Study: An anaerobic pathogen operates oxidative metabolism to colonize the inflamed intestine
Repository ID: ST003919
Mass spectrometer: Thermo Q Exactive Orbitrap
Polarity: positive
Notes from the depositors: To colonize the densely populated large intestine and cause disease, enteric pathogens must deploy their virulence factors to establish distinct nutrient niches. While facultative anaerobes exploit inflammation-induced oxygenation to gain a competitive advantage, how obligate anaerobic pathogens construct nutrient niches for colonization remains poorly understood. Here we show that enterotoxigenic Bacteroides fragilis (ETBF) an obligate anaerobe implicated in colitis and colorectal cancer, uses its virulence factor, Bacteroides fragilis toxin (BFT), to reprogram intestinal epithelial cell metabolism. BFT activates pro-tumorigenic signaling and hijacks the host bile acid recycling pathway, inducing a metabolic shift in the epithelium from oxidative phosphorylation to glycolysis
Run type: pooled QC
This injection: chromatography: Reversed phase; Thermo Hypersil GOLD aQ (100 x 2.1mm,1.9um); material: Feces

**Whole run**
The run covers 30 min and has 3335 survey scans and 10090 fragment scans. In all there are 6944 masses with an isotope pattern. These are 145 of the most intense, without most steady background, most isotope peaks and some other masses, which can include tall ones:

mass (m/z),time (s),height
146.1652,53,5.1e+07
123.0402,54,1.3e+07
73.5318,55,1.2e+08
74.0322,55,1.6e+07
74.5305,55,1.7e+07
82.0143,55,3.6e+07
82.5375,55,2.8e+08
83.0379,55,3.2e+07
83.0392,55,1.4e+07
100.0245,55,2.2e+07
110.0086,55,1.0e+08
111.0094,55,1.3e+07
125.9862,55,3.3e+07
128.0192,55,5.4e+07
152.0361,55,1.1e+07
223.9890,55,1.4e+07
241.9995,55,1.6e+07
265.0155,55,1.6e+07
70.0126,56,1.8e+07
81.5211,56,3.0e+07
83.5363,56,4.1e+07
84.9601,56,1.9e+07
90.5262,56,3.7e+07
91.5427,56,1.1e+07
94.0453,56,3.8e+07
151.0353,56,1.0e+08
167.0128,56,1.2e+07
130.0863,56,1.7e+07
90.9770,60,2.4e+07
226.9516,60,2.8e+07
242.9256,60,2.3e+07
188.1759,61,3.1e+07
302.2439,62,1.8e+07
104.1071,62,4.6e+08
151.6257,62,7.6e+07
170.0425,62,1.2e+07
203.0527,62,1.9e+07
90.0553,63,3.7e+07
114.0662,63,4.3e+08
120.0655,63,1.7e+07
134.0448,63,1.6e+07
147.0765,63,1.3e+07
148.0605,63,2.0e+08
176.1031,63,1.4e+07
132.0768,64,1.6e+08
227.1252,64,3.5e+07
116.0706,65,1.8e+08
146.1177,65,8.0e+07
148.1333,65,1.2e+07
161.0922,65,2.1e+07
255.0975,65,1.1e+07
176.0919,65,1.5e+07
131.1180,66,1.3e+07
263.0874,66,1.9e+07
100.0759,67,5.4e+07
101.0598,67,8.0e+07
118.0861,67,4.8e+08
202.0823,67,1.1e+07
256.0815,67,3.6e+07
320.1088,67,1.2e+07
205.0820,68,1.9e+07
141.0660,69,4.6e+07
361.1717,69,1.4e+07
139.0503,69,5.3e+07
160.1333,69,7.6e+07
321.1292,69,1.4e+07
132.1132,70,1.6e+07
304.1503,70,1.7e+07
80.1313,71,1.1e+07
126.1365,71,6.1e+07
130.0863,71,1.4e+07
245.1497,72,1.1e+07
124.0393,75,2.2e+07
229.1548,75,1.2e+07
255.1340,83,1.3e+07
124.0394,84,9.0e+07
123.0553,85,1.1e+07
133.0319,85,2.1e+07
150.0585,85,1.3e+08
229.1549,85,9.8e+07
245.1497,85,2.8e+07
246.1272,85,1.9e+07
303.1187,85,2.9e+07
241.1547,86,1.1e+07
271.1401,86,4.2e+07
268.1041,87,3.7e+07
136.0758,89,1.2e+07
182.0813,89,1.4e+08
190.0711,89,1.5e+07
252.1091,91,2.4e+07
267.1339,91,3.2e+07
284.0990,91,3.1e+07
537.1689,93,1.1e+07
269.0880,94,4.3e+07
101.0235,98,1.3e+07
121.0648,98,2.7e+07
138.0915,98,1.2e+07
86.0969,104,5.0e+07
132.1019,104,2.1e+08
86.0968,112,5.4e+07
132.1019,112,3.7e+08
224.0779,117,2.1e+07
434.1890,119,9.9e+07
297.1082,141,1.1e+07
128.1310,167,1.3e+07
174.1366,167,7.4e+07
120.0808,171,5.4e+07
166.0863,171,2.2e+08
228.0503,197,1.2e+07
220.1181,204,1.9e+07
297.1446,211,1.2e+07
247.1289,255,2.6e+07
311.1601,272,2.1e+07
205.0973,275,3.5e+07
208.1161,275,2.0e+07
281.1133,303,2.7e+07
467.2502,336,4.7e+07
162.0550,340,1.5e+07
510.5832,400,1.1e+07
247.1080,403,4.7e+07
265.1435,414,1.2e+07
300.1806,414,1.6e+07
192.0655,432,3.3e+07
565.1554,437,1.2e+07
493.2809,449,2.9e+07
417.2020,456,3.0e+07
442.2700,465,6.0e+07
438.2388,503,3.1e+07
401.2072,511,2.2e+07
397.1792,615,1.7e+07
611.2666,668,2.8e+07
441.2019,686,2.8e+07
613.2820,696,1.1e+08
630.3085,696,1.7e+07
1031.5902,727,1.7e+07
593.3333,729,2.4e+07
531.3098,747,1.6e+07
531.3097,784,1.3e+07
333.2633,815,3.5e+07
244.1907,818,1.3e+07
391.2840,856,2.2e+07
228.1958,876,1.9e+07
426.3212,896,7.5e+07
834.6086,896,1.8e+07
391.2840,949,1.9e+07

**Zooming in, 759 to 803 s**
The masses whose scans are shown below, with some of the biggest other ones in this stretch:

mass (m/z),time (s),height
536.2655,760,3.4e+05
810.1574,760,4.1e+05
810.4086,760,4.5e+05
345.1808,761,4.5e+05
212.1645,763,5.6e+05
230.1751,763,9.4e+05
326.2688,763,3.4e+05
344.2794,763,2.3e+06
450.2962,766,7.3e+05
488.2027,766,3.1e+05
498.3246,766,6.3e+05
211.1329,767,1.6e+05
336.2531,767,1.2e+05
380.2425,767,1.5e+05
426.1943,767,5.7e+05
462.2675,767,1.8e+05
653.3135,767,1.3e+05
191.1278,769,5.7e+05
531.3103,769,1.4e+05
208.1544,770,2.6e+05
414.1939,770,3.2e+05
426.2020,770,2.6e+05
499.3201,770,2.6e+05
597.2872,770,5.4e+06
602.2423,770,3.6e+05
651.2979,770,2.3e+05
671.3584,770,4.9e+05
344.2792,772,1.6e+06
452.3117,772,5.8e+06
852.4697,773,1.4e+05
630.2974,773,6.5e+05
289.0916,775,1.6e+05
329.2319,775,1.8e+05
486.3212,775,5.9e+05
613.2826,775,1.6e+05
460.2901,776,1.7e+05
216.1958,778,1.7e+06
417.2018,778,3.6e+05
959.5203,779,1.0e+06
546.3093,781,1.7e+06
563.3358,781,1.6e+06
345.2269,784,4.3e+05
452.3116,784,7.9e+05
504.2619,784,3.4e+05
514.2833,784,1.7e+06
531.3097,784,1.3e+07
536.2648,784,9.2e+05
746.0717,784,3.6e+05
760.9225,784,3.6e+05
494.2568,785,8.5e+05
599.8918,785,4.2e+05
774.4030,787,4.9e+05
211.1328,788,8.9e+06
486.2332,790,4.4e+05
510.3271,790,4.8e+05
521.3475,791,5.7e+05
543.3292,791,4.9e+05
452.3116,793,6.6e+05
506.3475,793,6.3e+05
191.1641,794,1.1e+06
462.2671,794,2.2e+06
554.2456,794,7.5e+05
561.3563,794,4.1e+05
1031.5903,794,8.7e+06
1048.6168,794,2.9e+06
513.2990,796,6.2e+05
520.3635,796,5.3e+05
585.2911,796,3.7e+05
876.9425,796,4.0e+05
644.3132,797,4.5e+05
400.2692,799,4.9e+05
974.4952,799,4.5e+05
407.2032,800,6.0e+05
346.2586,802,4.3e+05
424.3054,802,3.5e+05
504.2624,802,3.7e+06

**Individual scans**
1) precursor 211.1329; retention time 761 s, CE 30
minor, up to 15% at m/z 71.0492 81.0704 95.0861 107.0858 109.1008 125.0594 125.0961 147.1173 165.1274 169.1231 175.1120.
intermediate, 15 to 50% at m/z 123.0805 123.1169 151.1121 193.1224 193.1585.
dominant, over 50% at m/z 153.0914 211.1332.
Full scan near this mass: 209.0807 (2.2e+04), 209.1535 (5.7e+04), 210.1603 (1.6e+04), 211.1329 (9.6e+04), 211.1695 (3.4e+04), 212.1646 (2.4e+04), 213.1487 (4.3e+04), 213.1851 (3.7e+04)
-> C12H19O3+; most likely C12H18O3 as [M+H]+. No structure assigned.
Annotated peaks: m/z 71.0492 C4H7O+ loss of C8H12O2 | m/z 81.0704 C6H9+ loss of C6H10O3 | m/z 95.0861 C7H11+ loss of C5H8O3 | m/z 107.0858 C8H11+ loss of C4H8O3 | m/z 109.1008 C8H13+ loss of C4H6O3 | m/z 123.0805 C8H11O+ loss of C4H8O2 | m/z 123.1169 C9H15+ loss of C3H4O3 | m/z 125.0594 C7H9O2+ loss of C5H10O | m/z 125.0961 C8H13O+ loss of C4H6O2 | m/z 147.1173 C11H15+ loss of CH2O2 + H2O | m/z 151.1121 C10H15O+ loss of C2H4O2 | m/z 153.0914 C9H13O2+ loss of C3H6O | m/z 165.1274 C11H17O+ loss of CH2O2 | m/z 169.1231 C10H17O2+ loss of C2H2O | m/z 175.1120 C12H15O+ loss of 2 H2O | m/z 193.1224 C12H17O2+ loss of H2O | m/z 211.1332 precursor

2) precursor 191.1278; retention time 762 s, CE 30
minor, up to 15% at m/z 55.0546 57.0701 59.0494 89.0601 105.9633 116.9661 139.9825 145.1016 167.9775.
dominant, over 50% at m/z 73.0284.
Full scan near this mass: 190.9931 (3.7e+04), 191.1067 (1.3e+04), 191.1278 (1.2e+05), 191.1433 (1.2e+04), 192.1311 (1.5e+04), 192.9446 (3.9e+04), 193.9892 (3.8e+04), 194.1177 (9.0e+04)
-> C9H19O4+; most likely C9H18O4 as [M+H]+. No structure assigned. Class: Carboxylic acids and derivatives.
Chance of each structure for C9H18O4 [M+H]+: 2-(2-butoxyethoxy)ethyl formate, CCCCOCCOCCOC=O, p=0.26 | none of these, p=0.74
Annotated peaks: m/z 57.0701 C4H9+ loss of C5H10O4 | m/z 73.0284 C3H5O2+ loss of C6H14O2

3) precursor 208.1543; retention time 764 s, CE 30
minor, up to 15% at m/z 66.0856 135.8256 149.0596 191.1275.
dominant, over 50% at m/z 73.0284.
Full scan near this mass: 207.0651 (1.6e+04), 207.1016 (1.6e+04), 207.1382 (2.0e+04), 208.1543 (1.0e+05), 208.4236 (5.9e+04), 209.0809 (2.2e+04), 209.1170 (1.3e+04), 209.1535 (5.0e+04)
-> Elutes with scan 2, and the two masses fit one molecule, C9H18O4, as [M+H]+ there and [M+NH4]+ here. So this ion is probably C9H22NO4+.
Annotated peaks: m/z 73.0284 C3H5O2+ | m/z 191.1275 C9H19O4+ loss of NH3

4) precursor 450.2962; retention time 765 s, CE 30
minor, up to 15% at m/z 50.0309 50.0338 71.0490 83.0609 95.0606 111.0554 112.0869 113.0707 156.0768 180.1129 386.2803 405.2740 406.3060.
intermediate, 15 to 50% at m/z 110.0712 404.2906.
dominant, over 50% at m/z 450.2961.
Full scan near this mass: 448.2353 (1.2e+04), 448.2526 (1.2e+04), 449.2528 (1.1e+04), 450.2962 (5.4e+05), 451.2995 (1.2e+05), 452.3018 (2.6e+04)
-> C24H40N3O5+; most likely C24H39N3O5 as [M+H]+. No structure assigned. Class: Carboxylic acids and derivatives.
Annotated peaks: m/z 83.0609 C4H7N2+ | m/z 95.0606 C5H7N2+ | m/z 110.0712 C5H8N3+ | m/z 112.0869 C5H10N3+ | m/z 156.0768 C6H10N3O2+ | m/z 404.2906 C23H38N3O3+ loss of CH2O2 | m/z 406.3060 C23H40N3O3+ loss of CO2 | m/z 450.2961 precursor

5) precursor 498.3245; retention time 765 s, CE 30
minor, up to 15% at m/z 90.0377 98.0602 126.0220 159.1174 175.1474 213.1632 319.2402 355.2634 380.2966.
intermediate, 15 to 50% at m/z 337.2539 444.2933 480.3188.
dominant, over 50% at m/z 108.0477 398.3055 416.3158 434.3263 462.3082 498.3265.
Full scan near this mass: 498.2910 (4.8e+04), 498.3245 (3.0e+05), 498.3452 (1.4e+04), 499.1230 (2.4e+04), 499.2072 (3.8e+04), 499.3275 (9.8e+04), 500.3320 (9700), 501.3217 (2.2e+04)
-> C27H48NO5S+; most likely C27H47NO5S as [M+H]+. No structure assigned. Class: Steroids and steroid derivatives.
Chance of each structure for C27H47NO5S [M+H]+: CC(CCC(=O)NCCS(C)=O)C1CCC2C3C(O)CC4CC(O)CCC4(C)C3CC(O)C12C, p=0.19 | CC(CCC(=O)NCCS(C)=O)C1CCC2C3C(O)C(O)C4CC(O)CCC4(C)C3CCC12C (in silico), p=0.11 | none of these, p=0.70
Annotated peaks: m/z 90.0377 C3H8NS+ | m/z 98.0602 C5H8NO+ | m/z 108.0477 C3H10NOS+ | m/z 126.0220 C2H8NO3S+ | m/z 159.1174 C12H15+ | m/z 337.2539 C24H33O+ | m/z 355.2634 C24H35O2+ | m/z 398.3055 C26H40NO2+ | m/z 416.3158 C26H42NO3+ | m/z 434.3263 C26H44NO4+ loss of CH4OS | m/z 444.2933 C27H42NO2S+ loss of 3 H2O | m/z 498.3265 precursor

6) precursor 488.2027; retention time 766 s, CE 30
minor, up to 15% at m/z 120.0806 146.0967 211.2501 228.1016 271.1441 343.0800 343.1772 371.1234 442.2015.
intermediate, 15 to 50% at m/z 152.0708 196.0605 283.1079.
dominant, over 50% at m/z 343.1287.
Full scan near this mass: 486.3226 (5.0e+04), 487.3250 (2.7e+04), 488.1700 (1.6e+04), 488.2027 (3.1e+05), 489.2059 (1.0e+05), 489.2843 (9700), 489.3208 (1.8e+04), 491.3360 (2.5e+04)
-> C24H30N3O8+; most likely C24H29N3O8 as [M+H]+. No structure assigned. Class: Carboxylic acids and derivatives.
Annotated peaks: m/z 146.0967 C10H12N+ | m/z 152.0708 C8H10NO2+ | m/z 196.0605 C9H10NO4+ | m/z 271.1441 C16H19N2O2+ | m/z 283.1079 C16H15N2O3+ | m/z 343.1287 C18H19N2O5+ loss of C6H11NO3 | m/z 371.1234 C19H19N2O6+ loss of C5H11NO2

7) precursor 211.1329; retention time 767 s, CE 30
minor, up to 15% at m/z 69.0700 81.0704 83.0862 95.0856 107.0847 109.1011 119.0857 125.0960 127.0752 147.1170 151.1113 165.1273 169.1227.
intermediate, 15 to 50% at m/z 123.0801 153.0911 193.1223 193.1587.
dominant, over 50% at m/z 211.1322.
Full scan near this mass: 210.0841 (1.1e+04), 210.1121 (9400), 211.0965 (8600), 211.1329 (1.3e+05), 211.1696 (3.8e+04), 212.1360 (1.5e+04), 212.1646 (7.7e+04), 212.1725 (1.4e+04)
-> The ion is C12H19O3+.
Annotated peaks: m/z 69.0700 C5H9+ loss of C7H10O3 | m/z 81.0704 C6H9+ loss of C6H10O3 | m/z 83.0862 C6H11+ loss of C6H8O3 | m/z 95.0856 C7H11+ loss of C5H8O3 | m/z 107.0847 C8H11+ loss of C4H8O3 | m/z 109.1011 C8H13+ loss of C4H6O3 | m/z 119.0857 C9H11+ loss of C3H8O3 | m/z 123.0801 C8H11O+ loss of C4H8O2 | m/z 125.0960 C8H13O+ loss of C4H6O2 | m/z 127.0752 C7H11O2+ loss of C5H8O | m/z 147.1170 C11H15+ loss of CH2O2 + H2O | m/z 151.1113 C10H15O+ loss of C2H4O2 | m/z 153.0911 C9H13O2+ loss of C3H6O | m/z 165.1273 C11H17O+ loss of CH2O2 | m/z 169.1227 C10H17O2+ loss of C2H2O | m/z 193.1223 C12H17O2+ loss of H2O | m/z 211.1322 precursor

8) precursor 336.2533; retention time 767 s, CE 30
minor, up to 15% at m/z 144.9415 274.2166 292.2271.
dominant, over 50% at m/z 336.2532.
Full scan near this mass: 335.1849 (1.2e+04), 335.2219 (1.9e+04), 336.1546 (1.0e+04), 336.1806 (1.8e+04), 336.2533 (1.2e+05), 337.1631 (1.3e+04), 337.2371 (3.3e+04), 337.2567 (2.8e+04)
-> The ion is C20H34NO3+.
Chance of each structure for C20H33NO3 [M+H]+: CCCCC(=NOCC)C1=C(O)CC(C2CCCCCC2)CC1=O, p=0.07 | COCOC1CCC2C(CCC3C2CCC2(C)C(=NO)CCC32)C1, p=0.03 | none of these, p=0.90
Annotated peaks: m/z 274.2166 C18H28NO+ loss of C2H6O2 | m/z 292.2271 C18H30NO2+ loss of C2H4O | m/z 336.2532 precursor

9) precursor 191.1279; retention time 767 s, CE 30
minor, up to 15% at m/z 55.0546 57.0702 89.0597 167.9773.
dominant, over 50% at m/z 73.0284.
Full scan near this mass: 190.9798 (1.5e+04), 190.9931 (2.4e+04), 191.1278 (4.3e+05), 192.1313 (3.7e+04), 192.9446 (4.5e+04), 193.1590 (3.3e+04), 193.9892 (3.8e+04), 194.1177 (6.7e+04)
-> C9H19O4+; most likely C9H18O4 as [M+H]+. No structure assigned. Class: Carboxylic acids and derivatives.
Chance of each structure for C9H18O4 [M+H]+: 2-(2-butoxyethoxy)ethyl formate, CCCCOCCOCCOC=O, p=0.26 | none of these, p=0.74
Annotated peaks: m/z 57.0702 C4H9+ loss of C5H10O4 | m/z 73.0284 C3H5O2+ loss of C6H14O2

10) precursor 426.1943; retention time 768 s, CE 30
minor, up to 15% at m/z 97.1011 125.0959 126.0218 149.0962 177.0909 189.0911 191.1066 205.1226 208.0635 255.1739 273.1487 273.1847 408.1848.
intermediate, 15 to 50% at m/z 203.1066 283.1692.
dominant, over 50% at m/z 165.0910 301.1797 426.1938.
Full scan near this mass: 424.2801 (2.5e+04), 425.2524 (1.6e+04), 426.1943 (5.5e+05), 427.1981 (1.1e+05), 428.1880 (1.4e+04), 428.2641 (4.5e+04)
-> The ion is C21H32NO6S+.
Annotated peaks: m/z 97.1011 C7H13+ | m/z 126.0218 C2H8NO3S+ | m/z 149.0962 C10H13O+ | m/z 165.0910 C10H13O2+ | m/z 177.0909 C11H13O2+ | m/z 189.0911 C12H13O2+ | m/z 203.1066 C13H15O2+ | m/z 205.1226 C13H17O2+ | m/z 208.0635 C7H14NO4S+ | m/z 273.1487 C17H21O3+ loss of C4H11NO3S | m/z 273.1847 C18H25O2+ loss of C3H7NO4S | m/z 283.1692 C19H23O2+ | m/z 301.1797 C19H25O3+ loss of C2H7NO3S | m/z 408.1848 C21H30NO5S+ loss of H2O | m/z 426.1938 precursor

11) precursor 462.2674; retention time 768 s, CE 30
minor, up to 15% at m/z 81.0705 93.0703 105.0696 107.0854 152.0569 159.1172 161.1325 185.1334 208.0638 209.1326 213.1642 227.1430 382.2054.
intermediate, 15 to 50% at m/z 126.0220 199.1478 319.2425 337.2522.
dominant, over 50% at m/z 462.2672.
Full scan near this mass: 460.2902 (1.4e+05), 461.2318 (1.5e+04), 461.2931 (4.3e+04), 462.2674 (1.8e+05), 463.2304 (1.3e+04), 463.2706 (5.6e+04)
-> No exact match. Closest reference: taurohyocholic acid, CC(CCC(=O)NCCS(=O)(=O)O)C1CCC2C3C(O)C(O)C4CC(O)CCC4(C)C3CCC12C ([M+H-2H2O]+ 480.2778), shifted by -18.0106 (-H2O). That gives C26H40NO4S+. The formula is firmer than the structure.
Annotated peaks: m/z 81.0705 C6H9+ | m/z 93.0703 C7H9+ | m/z 105.0696 C8H9+ | m/z 107.0854 C8H11+ | m/z 126.0220 C2H8NO3S+ | m/z 159.1172 C12H15+ | m/z 161.1325 C12H17+ | m/z 185.1334 C14H17+ | m/z 199.1478 C15H19+ | m/z 208.0638 C7H14NO4S+ | m/z 209.1326 C16H17+ | m/z 213.1642 C16H21+ | m/z 227.1430 C16H19O+ | m/z 319.2425 C24H31+ | m/z 337.2522 C24H33O+ loss of C2H7NO3S | m/z 462.2672 precursor

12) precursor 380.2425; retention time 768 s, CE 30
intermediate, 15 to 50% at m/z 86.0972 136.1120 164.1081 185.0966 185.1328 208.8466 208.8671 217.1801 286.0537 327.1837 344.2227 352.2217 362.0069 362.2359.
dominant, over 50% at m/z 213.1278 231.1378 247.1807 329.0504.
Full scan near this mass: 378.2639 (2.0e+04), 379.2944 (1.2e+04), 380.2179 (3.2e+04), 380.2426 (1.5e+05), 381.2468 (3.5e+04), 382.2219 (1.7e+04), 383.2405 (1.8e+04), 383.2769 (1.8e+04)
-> Best ion formula, uncertain: C21H34NO5+.

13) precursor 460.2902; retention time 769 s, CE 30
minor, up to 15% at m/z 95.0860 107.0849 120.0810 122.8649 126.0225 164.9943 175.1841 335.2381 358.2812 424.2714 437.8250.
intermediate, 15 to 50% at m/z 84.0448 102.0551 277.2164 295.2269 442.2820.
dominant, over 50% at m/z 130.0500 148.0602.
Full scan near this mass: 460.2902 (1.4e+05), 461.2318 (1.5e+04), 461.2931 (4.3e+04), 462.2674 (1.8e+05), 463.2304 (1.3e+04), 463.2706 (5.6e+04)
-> C23H42NO8+; most likely C23H41NO8 as [M+H]+. No structure assigned. Class: Carboxylic acids and derivatives.
Chance of each structure for C23H41NO8 [M+H]+: O=C(O)CCCCCCCC(O)CCCCCCCCC(=O)NC(CCC(=O)O)C(=O)O (in silico), p=0.13 | CCCCCCCCC1OOC(CCCCCCCC(=O)NC(CCC(=O)O)C(=O)O)O1 (in silico), p=0.03 | none of these, p=0.84
Annotated peaks: m/z 84.0448 C4H6NO+ | m/z 95.0860 C7H11+ | m/z 102.0551 C4H8NO2+ | m/z 107.0849 C8H11+ | m/z 120.0810 C8H10N+ | m/z 130.0500 C5H8NO3+ | m/z 148.0602 C5H10NO4+ | m/z 277.2164 C18H29O2+ loss of C5H13NO6 | m/z 295.2269 C18H31O3+ loss of C5H11NO5

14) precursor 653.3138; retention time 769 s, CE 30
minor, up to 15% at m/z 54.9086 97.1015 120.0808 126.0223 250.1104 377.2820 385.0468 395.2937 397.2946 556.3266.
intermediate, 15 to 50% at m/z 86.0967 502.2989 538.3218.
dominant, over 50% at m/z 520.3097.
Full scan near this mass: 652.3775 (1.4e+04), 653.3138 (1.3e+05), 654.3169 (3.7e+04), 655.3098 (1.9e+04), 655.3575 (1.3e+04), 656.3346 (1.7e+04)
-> Small ions: 120.0808 C8H10N+, 97.1015 C7H13+, 86.0967 C5H12N+. Formula: undetermined. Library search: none.

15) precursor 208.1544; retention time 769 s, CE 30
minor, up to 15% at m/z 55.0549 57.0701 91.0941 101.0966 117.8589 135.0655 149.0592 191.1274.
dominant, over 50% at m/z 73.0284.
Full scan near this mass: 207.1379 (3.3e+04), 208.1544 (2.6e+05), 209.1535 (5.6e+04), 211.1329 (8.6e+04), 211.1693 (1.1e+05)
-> Elutes with scan 2, and the two masses fit one molecule, C9H18O4, as [M+H]+ there and [M+NH4]+ here. So this ion is probably C9H22NO4+.
Annotated peaks: m/z 73.0284 C3H5O2+ | m/z 191.1274 C9H19O4+ loss of NH3

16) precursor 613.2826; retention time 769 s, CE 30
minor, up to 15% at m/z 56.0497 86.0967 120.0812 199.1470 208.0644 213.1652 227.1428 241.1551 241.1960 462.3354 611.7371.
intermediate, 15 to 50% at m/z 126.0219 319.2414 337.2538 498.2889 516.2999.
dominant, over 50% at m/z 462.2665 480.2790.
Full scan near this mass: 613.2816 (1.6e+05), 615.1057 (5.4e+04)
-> [M+NH4]+ of C26H45NO10S2; a weak lead is 3-Sulfocholyltaurine, CC(CCC(=O)NCCS(=O)(=O)O)C1CCC2C3C(O)CC4CC(OS(=O)(=O)O)CCC4(C)C3CC(O)C12C or something close to it. Class: Steroids and steroid derivatives.
Chance of each structure for C26H45NO10S2 [M+NH4]+: 3-Sulfocholyltaurine, CC(CCC(=O)NCCS(=O)(=O)O)C1CCC2C3C(O)CC4CC(OS(=O)(=O)O)CCC4(C)C3CC(O)C12C, p=0.24 | CC(CCC(=O)NCCS(=O)(=O)O)C1CCC2C3C(OS(=O)(=O)O)CC4CC(O)CCC4(C)C3CC(O)C12C, p=0.10 | CC(CCC(=O)NCCS(=O)(=O)O)C1CCC2C3C(OS(=O)(=O)O)C(O)C4CC(O)CCC4(C)C3CCC12C, p=0.04 | none of these, p=0.62
Annotated peaks: m/z 56.0497 C3H6N+ | m/z 86.0967 C5H12N+ | m/z 120.0812 C8H10N+ | m/z 126.0219 C2H8NO3S+ | m/z 208.0644 C7H14NO4S+ | m/z 227.1428 C16H19O+ | m/z 241.1551 C12H21N2O3+ | m/z 241.1960 C18H25+ | m/z 337.2538 C24H33O+ | m/z 480.2790 C22H42NO10+ loss of C4H7NS2 | m/z 516.2999 C26H46NO7S+ loss of H3NO3S

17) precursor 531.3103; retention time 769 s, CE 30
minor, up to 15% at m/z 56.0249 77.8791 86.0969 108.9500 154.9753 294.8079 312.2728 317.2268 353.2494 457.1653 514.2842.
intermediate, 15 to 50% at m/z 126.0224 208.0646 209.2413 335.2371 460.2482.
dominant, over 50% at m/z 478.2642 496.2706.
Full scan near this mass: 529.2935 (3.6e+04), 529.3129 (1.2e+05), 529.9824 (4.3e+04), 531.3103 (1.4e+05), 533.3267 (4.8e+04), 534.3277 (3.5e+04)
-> C26H47N2O7S+; most likely C26H43NO7S as [M+NH4]+. No structure assigned. Class: Steroids and steroid derivatives.
Chance of each structure for C26H43NO7S [M+NH4]+: CC(CCC(=O)NCCS(=O)(=O)O)C1CCC2C3C(=O)C(O)C4CC(O)CCC4(C)C3CCC12C (in silico), p=0.14 | 7-oxo-taurodeoxycholate, CC(CCC(=O)NCCS(=O)(=O)O)C1CCC2C3C(=O)CC4CC(O)CCC4(C)C3CC(O)C12C, p=0.14 | none of these, p=0.72
Annotated peaks: m/z 86.0969 C5H12N+ | m/z 126.0224 C2H8NO3S+ | m/z 208.0646 C7H14NO4S+ | m/z 312.2728 C19H38NS+ | m/z 460.2482 C23H40O7S+• | m/z 478.2642 C26H40NO5S+ loss of 2 H2O + NH3 | m/z 514.2842 C26H44NO7S+ loss of NH3

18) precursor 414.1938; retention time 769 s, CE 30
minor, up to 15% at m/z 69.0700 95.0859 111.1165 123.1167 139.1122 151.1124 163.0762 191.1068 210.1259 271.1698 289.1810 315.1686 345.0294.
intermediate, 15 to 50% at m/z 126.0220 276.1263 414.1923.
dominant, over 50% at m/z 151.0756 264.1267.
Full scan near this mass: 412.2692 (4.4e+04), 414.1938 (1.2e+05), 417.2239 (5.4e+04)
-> C20H32NO6S+; most likely C20H31NO6S as [M+H]+. No structure assigned. Class: Benzopyrans.
Chance of each structure for C20H31NO6S [M+H]+: Cc1c(O)cc2c(c1C)OC(C)(CCCC(C)C(=O)NCCS(=O)(=O)O)CC2 (in silico), p=0.21 | none of these, p=0.79
Annotated peaks: m/z 69.0700 C5H9+ | m/z 111.1165 C8H15+ | m/z 123.1167 C9H15+ | m/z 126.0220 C2H8NO3S+ | m/z 139.1122 C9H15O+ | m/z 151.0756 C9H11O2+ | m/z 151.1124 C10H15O+ | m/z 163.0762 C10H11O2+ | m/z 191.1068 C12H15O2+ | m/z 264.1267 C11H22NO4S+ loss of C9H10O2 | m/z 271.1698 C18H23O2+ | m/z 276.1263 C12H22NO4S+ loss of C8H10O2 | m/z 289.1810 C18H25O3+ loss of C2H7NO3S | m/z 414.1923 precursor

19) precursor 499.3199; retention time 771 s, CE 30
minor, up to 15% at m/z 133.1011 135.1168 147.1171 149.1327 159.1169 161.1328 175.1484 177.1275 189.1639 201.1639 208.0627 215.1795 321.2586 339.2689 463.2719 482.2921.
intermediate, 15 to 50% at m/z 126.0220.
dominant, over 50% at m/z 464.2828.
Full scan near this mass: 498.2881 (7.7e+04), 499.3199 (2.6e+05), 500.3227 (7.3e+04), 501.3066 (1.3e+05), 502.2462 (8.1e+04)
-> Best ion formula, uncertain: C26H47N2O5S+. Class: Steroids and steroid derivatives.
Chance of each structure: CC(CCC(=O)NCCS(=O)(=O)O)C1CCC2C3CC=C4CC(O)CCC4(C)C3CCC12C as [M+NH4]+, p=0.09 | CC(CCC(=O)NCCS(=O)(=O)O)C1CCC2C3C(O)CC4CC=CCC4(C)C3CCC12C as [M+NH4]+ (in silico), p=0.03 | CC(CCC(=O)NCCS(=O)(=O)O)C1CCC2C3C(O)CC4CC(N)CCC4(C)C3CCC12C as [M+H]+, p=0.03 | none of these, p=0.85
Annotated peaks: m/z 126.0220 C2H8NO3S+ | m/z 201.1639 C15H21+ | m/z 215.1795 C16H23+ | m/z 321.2586 C24H33+ | m/z 339.2689 C24H35O+ | m/z 464.2828 C26H42NO4S+ loss of H2O + NH3

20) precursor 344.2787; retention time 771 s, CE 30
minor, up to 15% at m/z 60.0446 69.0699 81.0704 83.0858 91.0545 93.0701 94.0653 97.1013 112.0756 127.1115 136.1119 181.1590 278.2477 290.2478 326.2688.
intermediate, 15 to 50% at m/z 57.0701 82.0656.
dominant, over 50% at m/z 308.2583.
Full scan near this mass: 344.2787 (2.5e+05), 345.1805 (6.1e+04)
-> The ion is C19H38NO4+.
Annotated peaks: m/z 57.0701 C4H9+ | m/z 60.0446 C2H6NO+ | m/z 69.0699 C5H9+ | m/z 81.0704 C6H9+ | m/z 82.0656 C5H8N+ | m/z 83.0858 C6H11+ | m/z 91.0545 C7H7+ | m/z 93.0701 C7H9+ | m/z 94.0653 C6H8N+ | m/z 97.1013 C7H13+ | m/z 112.0756 C6H10NO+ | m/z 127.1115 C8H15O+ | m/z 136.1119 C9H14N+ | m/z 181.1590 C12H21O+ loss of C7H17NO3 | m/z 278.2477 C18H32NO+ | m/z 290.2478 C19H32NO+ loss of 3 H2O | m/z 308.2583 C19H34NO2+ loss of 2 H2O | m/z 326.2688 C19H36NO3+ loss of H2O

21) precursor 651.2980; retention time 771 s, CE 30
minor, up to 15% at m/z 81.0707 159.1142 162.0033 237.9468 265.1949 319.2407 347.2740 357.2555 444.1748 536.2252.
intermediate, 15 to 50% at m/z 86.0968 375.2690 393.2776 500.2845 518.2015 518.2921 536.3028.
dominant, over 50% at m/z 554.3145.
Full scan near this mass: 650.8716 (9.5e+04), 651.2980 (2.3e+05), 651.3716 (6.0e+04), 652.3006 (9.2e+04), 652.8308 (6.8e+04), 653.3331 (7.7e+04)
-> Small ions: 86.0968 C5H12N+. Formula: undetermined. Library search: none.

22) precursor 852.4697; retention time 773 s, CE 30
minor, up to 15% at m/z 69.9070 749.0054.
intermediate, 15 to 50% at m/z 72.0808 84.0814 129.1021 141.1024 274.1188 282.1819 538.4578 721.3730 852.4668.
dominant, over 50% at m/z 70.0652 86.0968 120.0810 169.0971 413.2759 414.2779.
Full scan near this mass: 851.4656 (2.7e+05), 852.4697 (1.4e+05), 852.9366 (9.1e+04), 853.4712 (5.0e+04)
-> C43H63N8O10+; most likely C43H62N8O10 as [M+H]+. No structure assigned. What was isolated is the M+1 isotope of that ion.

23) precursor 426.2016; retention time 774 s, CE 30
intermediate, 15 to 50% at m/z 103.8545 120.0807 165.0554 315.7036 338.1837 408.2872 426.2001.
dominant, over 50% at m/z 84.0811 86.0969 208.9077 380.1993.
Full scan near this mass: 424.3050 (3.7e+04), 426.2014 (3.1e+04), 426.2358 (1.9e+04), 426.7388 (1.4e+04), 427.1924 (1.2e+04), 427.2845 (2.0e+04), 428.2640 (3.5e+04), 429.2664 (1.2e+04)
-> The ion is C23H28N3O5+. A better scan would help confirm this. The spectrum may be mixed.

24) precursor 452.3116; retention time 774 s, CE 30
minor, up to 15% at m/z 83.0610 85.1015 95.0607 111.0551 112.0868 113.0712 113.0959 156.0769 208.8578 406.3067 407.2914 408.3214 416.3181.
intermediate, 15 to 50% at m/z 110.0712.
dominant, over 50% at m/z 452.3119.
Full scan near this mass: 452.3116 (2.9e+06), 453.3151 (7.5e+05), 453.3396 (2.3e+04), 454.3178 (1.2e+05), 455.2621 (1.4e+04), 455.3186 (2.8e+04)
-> C24H42N3O5+; most likely C24H41N3O5 as [M+H]+. No structure assigned. Class: Carboxylic acids and derivatives.
Chance of each structure for C24H41N3O5 [M+H]+: O=C(O)CCCCCCCCCCCCCCCCC(=O)NC(Cc1cnc[nH]1)C(=O)O (in silico), p=0.09 | O=C(CCCCCCCC1OC1CCCCCCCCO)NC(Cc1cnc[nH]1)C(=O)O (in silico), p=0.05 | none of these, p=0.86
Annotated peaks: m/z 83.0610 C4H7N2+ | m/z 95.0607 C5H7N2+ | m/z 110.0712 C5H8N3+ | m/z 112.0868 C5H10N3+ | m/z 156.0769 C6H10N3O2+ | m/z 406.3067 C23H40N3O3+ loss of CH2O2 | m/z 407.2914 C23H39N2O4+ loss of CH3NO | m/z 408.3214 C23H42N3O3+ loss of CO2 | m/z 452.3119 precursor

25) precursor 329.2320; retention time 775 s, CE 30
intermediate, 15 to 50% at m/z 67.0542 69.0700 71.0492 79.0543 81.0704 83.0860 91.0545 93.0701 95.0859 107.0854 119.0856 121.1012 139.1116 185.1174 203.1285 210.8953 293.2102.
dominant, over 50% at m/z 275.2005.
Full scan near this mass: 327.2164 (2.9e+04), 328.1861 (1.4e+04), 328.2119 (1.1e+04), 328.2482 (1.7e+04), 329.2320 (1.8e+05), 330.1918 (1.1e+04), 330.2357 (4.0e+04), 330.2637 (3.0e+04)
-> The ion is C18H33O5+.
Annotated peaks: m/z 67.0542 C5H7+ | m/z 69.0700 C5H9+ | m/z 71.0492 C4H7O+ | m/z 79.0543 C6H7+ | m/z 81.0704 C6H9+ | m/z 83.0860 C6H11+ | m/z 91.0545 C7H7+ | m/z 93.0701 C7H9+ | m/z 95.0859 C7H11+ | m/z 107.0854 C8H11+ | m/z 119.0856 C9H11+ | m/z 121.1012 C9H13+ | m/z 139.1116 C9H15O+ loss of C9H18O4 | m/z 185.1174 C10H17O3+ loss of C8H16O2 | m/z 203.1285 C10H19O4+ loss of C8H14O | m/z 275.2005 C18H27O2+ loss of 3 H2O

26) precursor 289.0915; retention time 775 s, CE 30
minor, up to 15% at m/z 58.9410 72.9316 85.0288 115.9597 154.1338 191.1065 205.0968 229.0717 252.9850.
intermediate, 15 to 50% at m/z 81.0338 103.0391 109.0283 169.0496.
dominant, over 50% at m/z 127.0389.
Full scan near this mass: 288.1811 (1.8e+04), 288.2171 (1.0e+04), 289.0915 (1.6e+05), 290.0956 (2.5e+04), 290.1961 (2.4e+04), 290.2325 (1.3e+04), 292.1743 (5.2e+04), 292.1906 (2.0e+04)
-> The ion is C12H17O8+.
Annotated peaks: m/z 81.0338 C5H5O+ | m/z 85.0288 C4H5O2+ | m/z 103.0391 C4H7O3+ loss of C8H10O5 | m/z 109.0283 C6H5O2+ loss of C6H12O6 | m/z 127.0389 C6H7O3+ loss of C6H10O5 | m/z 169.0496 C8H9O4+ loss of C4H8O4 | m/z 229.0717 C10H13O6+ loss of C2H4O2

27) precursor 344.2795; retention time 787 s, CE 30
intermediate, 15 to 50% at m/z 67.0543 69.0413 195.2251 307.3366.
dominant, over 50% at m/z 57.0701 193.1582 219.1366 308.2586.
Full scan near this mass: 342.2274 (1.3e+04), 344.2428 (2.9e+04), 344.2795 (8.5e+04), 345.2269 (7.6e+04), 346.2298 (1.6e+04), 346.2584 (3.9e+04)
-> Best ion formula, uncertain: C19H38NO4+.

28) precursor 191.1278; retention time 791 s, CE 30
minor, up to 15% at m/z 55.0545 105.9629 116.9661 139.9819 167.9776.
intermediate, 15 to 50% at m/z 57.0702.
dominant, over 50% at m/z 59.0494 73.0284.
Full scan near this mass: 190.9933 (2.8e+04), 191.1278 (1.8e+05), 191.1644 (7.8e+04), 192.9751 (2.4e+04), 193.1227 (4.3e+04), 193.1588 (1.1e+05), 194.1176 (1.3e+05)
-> C9H19O4+; most likely C9H18O4 as [M+H]+. No structure assigned.
Chance of each structure for C9H18O4 [M+H]+: 2-(2-butoxyethoxy)ethyl formate, CCCCOCCOCCOC=O, p=0.13 | none of these, p=0.87
Annotated peaks: m/z 57.0702 C4H9+ loss of C5H10O4 | m/z 59.0494 C3H7O+ loss of C6H12O3 | m/z 73.0284 C3H5O2+ loss of C6H14O2

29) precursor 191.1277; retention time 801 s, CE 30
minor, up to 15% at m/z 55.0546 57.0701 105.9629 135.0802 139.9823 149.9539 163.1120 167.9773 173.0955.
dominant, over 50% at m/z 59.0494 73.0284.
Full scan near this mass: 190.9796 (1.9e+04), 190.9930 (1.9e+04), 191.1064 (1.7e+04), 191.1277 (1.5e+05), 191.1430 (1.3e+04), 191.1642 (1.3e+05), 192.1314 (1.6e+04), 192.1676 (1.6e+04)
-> C9H19O4+; most likely C9H18O4 as [M+H]+. No structure assigned. The spectrum may be mixed.
Chance of each structure for C9H18O4 [M+H]+: 2-(2-butoxyethoxy)ethyl formate, CCCCOCCOCCOC=O, p=0.13 | none of these, p=0.87
Annotated peaks: m/z 57.0701 C4H9+ loss of C5H10O4 | m/z 59.0494 C3H7O+ loss of C6H12O3 | m/z 73.0284 C3H5O2+ loss of C6H14O2

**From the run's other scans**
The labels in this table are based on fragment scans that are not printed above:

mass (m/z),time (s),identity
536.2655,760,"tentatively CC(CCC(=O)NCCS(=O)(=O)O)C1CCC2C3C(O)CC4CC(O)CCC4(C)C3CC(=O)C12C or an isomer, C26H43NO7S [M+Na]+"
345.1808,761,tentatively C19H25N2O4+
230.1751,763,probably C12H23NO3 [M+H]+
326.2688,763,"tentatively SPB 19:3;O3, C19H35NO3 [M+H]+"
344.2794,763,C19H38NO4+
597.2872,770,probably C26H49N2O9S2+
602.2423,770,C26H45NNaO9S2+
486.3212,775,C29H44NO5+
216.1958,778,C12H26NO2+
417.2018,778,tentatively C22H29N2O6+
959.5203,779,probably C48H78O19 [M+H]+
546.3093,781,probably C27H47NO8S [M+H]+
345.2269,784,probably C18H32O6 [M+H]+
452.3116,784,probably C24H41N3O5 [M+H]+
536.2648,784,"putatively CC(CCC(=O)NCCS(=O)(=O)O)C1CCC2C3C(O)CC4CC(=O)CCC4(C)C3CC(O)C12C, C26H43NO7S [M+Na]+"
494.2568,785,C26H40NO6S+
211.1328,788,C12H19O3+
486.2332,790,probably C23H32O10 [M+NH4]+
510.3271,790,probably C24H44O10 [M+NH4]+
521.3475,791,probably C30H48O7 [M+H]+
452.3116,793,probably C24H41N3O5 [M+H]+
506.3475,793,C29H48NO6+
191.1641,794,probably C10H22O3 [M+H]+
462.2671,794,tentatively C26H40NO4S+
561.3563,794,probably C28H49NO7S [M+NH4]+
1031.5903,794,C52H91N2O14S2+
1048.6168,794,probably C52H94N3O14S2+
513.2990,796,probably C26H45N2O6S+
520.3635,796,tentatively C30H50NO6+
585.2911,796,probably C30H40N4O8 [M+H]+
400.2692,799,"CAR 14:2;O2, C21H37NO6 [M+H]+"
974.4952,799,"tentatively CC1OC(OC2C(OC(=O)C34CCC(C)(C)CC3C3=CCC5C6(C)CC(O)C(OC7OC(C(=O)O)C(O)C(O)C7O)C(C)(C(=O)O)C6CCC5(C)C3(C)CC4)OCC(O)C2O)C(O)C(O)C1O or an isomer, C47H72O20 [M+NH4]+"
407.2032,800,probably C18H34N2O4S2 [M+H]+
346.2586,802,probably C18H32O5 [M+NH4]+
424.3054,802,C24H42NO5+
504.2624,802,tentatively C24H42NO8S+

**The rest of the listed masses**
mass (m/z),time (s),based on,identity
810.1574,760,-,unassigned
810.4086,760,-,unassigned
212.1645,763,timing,probably [M+H-H2O]+ of the molecule that gives 230.1751 (C12H23NO3)
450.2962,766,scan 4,probably C24H39N3O5 [M+H]+
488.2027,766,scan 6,probably C24H29N3O8 [M+H]+
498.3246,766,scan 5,probably C27H47NO5S [M+H]+
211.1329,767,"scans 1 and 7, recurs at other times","probably C12H18O3 [M+H]+ (perhaps background, or a peak's tail)"
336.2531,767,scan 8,C20H34NO3+
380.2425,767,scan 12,tentatively C21H34NO5+
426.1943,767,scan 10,C21H32NO6S+
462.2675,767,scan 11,C26H40NO4S+
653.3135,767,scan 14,unassigned
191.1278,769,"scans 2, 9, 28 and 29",probably C9H18O4 [M+H]+
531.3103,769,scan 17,probably C26H43NO7S [M+NH4]+
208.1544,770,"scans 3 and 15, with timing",probably [M+NH4]+ of the molecule that gives 191.1278 (C9H18O4)
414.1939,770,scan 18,probably C20H31NO6S [M+H]+
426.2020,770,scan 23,probably C23H28N3O5+ (the spectrum may be mixed)
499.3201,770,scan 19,tentatively C26H47N2O5S+
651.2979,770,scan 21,unassigned
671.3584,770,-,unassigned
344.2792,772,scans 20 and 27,C19H38NO4+
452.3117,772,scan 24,probably C24H41N3O5 [M+H]+
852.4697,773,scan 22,perhaps an isotope peak of C43H63N8O10+
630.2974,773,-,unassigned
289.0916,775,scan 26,C12H17O8+
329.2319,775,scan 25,C18H33O5+
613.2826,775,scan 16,"tentatively 3-Sulfocholyltaurine or an isomer, C26H45NO10S2 [M+NH4]+"
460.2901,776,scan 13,probably C23H41NO8 [M+H]+
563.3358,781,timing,probably [M+NH4]+ of the molecule that gives 546.3093 (C27H47NO8S)
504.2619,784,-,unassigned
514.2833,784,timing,probably [M+H]+ of the molecule that gives 536.2648 (C26H43NO7S)
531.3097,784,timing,probably [M+NH4]+ of the molecule that gives 536.2648 (C26H43NO7S)
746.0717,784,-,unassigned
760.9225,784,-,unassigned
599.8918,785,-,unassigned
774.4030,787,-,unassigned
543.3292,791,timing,probably [M+Na]+ of the molecule that gives 521.3475 (C30H48O7)
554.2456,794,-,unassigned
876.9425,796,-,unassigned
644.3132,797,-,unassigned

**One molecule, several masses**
- At 763 s, 2 masses probably come from one molecule, C12H23NO3: 230.1751 [M+H]+ and 212.1645 [M+H-H2O]+.
- At 769 s, 2 masses probably come from one molecule, C9H18O4: 191.1278 [M+H]+ and 208.1544 [M+NH4]+.
- At 781 s, 2 masses probably come from one molecule, C27H47NO8S: 546.3093 [M+H]+ and 563.3358 [M+NH4]+.
- At 784 s, 3 masses probably come from one molecule, putatively CC(CCC(=O)NCCS(=O)(=O)O)C1CCC2C3C(O)CC4CC(=O)CCC4(C)C3CC(O)C12C (C26H43NO7S): 536.2648 [M+Na]+, 514.2833 [M+H]+ and 531.3097 [M+NH4]+.
- At 791 s, 2 masses probably come from one molecule, C30H48O7: 521.3475 [M+H]+ and 543.3292 [M+Na]+.